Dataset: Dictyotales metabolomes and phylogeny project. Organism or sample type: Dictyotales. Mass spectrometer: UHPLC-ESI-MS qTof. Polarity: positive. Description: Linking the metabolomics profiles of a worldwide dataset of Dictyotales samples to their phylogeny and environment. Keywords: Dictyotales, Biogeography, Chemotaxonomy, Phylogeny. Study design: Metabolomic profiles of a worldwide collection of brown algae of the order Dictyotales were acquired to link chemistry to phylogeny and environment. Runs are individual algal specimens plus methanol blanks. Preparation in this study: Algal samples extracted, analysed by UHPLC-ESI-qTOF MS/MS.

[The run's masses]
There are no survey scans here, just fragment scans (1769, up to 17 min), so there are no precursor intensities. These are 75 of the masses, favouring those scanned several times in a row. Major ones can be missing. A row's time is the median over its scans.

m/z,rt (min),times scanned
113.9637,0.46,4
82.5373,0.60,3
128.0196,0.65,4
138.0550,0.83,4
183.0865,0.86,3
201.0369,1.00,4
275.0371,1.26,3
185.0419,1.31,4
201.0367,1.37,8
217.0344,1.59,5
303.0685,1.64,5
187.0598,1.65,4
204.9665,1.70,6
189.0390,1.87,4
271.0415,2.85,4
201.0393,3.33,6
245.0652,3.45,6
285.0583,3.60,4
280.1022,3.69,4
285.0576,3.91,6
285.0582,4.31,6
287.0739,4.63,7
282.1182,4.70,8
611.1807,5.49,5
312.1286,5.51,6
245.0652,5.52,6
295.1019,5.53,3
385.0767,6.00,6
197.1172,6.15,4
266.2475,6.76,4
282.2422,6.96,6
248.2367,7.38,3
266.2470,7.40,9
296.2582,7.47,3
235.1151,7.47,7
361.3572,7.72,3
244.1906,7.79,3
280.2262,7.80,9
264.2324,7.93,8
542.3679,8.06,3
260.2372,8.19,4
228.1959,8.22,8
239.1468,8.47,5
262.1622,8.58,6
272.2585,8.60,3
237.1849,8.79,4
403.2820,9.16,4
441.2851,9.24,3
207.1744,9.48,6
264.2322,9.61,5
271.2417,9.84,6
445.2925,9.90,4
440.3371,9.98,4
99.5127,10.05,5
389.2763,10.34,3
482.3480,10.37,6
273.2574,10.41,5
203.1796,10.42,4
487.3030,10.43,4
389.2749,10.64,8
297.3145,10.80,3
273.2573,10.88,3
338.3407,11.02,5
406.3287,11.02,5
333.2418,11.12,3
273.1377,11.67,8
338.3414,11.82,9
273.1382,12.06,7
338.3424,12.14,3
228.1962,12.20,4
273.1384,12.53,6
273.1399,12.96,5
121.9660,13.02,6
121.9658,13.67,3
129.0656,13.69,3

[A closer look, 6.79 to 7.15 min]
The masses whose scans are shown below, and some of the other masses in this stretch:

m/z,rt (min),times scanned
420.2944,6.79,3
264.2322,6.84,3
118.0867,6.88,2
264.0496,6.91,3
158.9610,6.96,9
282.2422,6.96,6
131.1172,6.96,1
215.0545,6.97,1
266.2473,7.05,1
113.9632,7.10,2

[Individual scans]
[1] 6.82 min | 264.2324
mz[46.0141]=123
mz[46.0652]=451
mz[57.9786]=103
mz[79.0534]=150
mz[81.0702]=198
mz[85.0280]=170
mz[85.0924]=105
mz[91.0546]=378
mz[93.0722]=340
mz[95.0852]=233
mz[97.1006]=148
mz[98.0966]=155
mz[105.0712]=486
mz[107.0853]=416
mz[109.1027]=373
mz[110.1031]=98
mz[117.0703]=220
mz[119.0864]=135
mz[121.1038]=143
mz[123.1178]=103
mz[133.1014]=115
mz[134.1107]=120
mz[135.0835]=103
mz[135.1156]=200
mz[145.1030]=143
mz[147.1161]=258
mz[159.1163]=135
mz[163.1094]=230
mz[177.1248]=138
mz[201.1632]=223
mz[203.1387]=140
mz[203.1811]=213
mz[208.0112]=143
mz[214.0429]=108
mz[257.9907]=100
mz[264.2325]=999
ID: Assigned ions: 107.0853 C8H11+, 91.0546 C7H7+, 46.0652 C2H8N+. Tentative composition C17H30NO+.

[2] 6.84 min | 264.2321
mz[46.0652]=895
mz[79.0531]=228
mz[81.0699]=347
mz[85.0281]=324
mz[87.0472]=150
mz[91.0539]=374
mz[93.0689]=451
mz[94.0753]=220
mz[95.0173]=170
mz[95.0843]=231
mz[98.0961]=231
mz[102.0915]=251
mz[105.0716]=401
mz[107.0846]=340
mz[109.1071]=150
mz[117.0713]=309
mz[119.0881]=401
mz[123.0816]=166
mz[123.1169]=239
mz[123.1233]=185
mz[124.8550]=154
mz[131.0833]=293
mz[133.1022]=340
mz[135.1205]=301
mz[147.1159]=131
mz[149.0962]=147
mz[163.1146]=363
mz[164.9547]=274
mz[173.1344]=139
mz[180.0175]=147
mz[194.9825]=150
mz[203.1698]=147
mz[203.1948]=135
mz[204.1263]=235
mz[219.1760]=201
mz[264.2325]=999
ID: Peaks explained: 93.0689 C7H9+, 91.0539 C7H7+, 81.0699 C6H9+, 46.0652 C2H8N+. Tentative composition C17H30NO+.

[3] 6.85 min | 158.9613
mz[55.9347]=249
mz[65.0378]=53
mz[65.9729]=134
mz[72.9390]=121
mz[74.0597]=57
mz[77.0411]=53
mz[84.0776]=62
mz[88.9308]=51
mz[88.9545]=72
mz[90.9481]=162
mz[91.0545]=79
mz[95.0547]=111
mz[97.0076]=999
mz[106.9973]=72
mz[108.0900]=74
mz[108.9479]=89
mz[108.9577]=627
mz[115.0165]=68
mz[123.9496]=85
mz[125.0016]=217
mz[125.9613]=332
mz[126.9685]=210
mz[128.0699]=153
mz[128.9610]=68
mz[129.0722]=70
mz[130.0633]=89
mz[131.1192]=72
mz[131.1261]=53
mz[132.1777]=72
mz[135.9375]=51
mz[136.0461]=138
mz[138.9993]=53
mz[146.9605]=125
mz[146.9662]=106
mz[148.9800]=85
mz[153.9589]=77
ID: Reads as salt cluster ion.

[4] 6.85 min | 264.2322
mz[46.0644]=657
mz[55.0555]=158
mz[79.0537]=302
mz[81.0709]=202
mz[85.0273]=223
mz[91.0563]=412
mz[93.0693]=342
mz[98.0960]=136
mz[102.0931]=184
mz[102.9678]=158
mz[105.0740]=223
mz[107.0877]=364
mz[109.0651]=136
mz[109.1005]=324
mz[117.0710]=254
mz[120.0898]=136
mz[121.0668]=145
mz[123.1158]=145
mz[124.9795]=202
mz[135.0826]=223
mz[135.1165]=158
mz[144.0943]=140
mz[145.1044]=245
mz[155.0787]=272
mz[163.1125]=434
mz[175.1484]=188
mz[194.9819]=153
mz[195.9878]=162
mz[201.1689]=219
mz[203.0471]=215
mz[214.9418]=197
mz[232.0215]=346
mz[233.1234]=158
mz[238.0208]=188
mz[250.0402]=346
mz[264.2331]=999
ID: Fragment formulas: 93.0693 C7H9+, 46.0644 C2H8N+. Tentative composition C17H30NO+. Much of the strong signal is not assigned to this ion.

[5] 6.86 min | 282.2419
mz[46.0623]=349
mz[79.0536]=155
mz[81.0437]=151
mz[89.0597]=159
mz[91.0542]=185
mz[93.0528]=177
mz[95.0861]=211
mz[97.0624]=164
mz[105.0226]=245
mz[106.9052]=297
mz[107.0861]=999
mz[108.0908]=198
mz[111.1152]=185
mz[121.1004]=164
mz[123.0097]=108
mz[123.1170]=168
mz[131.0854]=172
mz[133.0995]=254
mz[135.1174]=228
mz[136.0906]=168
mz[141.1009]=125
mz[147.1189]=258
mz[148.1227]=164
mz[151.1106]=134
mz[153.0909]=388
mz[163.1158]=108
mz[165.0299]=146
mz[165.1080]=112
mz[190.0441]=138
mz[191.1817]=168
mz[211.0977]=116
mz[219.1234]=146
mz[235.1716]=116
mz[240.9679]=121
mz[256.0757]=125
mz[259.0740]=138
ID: Fragments: 153.0909 C9H13O2+, 107.0861 C8H11+. Ion formula C17H32NO2+; adduct and structure open. Much of the strong signal is not assigned to this ion.

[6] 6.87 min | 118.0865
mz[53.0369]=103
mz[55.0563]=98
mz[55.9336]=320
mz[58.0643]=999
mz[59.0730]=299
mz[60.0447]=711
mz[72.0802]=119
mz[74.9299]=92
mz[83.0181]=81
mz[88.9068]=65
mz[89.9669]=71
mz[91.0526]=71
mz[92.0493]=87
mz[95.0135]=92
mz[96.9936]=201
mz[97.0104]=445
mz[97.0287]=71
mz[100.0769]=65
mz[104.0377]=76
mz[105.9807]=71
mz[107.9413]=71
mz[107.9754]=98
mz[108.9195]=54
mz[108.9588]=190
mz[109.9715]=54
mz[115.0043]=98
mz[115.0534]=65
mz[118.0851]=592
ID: Assigned ions: 60.0447 C2H6NO+, 58.0643 C3H8N+. Ion formula C5H12NO2+; adduct and structure open.

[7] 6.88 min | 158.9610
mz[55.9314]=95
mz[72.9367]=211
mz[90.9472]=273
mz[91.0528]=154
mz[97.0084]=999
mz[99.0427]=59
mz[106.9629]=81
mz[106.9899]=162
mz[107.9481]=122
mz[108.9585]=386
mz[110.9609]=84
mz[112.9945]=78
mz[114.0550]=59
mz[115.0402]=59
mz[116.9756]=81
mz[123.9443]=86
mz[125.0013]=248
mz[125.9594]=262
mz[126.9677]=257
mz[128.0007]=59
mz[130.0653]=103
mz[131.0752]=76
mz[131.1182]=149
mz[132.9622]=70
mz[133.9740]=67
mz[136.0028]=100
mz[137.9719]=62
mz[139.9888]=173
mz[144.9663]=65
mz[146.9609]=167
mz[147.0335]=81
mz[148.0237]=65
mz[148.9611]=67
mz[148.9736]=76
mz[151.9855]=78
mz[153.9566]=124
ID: Reads as inorganic or metal-containing ion.

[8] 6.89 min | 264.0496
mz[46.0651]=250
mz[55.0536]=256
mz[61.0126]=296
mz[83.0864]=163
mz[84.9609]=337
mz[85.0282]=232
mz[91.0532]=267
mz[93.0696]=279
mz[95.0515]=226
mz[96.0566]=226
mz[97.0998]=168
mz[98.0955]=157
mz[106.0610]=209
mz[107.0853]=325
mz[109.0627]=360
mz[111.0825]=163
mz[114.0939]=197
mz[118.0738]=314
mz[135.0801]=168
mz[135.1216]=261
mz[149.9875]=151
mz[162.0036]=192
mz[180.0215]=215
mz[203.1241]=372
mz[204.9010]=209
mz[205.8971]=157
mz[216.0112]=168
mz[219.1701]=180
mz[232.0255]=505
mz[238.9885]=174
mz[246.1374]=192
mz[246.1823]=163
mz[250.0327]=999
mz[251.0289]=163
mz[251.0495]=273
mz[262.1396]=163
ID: Small ions: 91.0532 C7H7+, 85.0282 C4H5O2+, 55.0536 C4H7+, 46.0651 C2H8N+. Possible markers: 91.0532 (benzyl or tropylium).

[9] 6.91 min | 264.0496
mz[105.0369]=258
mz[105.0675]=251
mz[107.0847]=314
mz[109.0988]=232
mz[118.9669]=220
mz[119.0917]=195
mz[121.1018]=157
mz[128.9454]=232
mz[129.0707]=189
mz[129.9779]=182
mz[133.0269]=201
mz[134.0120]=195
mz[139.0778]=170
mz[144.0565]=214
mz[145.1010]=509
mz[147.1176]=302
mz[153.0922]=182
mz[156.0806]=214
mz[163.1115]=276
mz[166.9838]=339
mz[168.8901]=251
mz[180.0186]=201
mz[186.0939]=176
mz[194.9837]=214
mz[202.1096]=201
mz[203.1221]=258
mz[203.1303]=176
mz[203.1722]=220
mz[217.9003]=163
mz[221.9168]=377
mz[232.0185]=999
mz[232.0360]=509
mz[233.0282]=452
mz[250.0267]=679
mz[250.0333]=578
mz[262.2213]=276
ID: No annotation.

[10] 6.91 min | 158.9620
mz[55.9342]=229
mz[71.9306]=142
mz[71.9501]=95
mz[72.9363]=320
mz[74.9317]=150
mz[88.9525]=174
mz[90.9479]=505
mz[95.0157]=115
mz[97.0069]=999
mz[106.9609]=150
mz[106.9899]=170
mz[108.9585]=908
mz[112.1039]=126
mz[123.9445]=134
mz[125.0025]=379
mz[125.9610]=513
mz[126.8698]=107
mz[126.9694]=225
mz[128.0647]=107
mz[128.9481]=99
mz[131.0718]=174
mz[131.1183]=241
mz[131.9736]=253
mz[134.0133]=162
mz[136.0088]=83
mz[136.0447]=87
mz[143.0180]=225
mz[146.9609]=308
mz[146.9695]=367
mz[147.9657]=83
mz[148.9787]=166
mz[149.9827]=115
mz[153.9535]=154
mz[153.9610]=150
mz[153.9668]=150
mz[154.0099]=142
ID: Reads as salt cluster ion.

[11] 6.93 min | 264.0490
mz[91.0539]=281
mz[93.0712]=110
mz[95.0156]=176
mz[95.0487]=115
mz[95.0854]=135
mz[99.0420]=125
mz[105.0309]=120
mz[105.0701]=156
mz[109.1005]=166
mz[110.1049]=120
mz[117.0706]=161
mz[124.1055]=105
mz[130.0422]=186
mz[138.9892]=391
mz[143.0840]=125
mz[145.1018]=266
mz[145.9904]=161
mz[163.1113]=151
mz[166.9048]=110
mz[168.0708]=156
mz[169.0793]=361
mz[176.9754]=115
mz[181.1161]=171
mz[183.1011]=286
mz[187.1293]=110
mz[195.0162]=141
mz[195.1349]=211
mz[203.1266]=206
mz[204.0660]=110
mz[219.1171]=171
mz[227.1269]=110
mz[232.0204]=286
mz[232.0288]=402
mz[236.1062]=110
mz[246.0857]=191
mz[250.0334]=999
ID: Small ions: 105.0701 C8H9+, 91.0539 C7H7+. Possible markers: 91.0539 (benzyl or tropylium).

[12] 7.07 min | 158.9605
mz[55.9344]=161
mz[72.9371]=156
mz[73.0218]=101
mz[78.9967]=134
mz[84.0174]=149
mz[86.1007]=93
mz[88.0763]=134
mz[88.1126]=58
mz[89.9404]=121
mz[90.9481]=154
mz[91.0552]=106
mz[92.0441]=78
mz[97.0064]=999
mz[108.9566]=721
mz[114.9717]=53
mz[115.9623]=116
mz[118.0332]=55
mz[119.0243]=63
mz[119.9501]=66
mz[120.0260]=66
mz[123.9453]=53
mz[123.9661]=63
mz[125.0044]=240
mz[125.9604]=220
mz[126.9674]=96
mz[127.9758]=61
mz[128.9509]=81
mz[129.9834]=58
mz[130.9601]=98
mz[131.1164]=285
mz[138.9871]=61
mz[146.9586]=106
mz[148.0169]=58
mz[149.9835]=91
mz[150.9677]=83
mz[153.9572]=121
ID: Reads as inorganic or metal-containing ion.

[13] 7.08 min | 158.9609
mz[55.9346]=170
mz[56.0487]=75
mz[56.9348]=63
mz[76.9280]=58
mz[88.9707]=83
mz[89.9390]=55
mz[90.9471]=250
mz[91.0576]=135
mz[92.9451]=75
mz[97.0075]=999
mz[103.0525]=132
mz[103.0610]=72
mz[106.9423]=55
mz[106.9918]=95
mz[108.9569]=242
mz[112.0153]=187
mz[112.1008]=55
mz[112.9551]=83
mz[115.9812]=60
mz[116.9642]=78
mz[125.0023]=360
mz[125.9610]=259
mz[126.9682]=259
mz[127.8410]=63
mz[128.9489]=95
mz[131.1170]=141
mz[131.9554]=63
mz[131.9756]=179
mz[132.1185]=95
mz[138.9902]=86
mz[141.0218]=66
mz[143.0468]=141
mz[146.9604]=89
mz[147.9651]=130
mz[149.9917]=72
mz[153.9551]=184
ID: Reads as inorganic or metal-containing ion. This scan alone may not settle the call.

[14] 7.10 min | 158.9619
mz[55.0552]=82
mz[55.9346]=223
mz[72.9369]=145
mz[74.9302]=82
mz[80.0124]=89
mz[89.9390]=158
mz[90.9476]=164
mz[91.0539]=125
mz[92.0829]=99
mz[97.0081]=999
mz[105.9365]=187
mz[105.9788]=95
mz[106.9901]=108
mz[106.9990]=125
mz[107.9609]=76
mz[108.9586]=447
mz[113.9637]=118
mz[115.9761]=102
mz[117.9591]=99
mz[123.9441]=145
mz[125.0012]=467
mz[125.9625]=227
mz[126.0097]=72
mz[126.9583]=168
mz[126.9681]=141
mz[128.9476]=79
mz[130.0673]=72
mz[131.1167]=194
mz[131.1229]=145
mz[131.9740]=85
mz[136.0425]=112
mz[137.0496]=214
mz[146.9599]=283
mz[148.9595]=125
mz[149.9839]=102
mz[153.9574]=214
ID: Reads as salt cluster ion.

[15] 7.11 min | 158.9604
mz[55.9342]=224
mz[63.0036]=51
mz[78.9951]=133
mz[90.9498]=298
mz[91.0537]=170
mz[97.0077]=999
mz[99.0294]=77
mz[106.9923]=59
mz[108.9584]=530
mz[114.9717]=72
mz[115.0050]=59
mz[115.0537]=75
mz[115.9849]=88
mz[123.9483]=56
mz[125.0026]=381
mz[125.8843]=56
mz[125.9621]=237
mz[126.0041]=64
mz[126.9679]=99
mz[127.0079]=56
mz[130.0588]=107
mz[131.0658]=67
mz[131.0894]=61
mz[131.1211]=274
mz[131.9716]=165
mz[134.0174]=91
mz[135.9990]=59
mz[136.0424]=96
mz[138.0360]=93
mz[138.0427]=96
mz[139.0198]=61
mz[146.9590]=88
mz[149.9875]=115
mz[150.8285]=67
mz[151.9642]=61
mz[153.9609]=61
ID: Reads as inorganic or metal-containing ion.

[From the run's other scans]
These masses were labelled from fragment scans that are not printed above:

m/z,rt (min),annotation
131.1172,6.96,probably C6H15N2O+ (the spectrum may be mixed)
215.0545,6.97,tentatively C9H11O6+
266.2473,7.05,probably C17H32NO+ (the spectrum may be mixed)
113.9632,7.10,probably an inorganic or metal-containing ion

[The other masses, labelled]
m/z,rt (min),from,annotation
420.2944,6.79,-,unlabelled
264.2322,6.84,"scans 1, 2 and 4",tentatively C17H30NO+
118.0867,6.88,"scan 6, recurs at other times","C5H12NO2+ (perhaps background, or a peak's tail)"
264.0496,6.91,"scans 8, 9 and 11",unlabelled
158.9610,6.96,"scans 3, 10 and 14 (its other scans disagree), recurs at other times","probably a salt cluster ion (perhaps background, or a peak's tail)"
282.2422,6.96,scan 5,probably C17H32NO2+ (the spectrum may be mixed)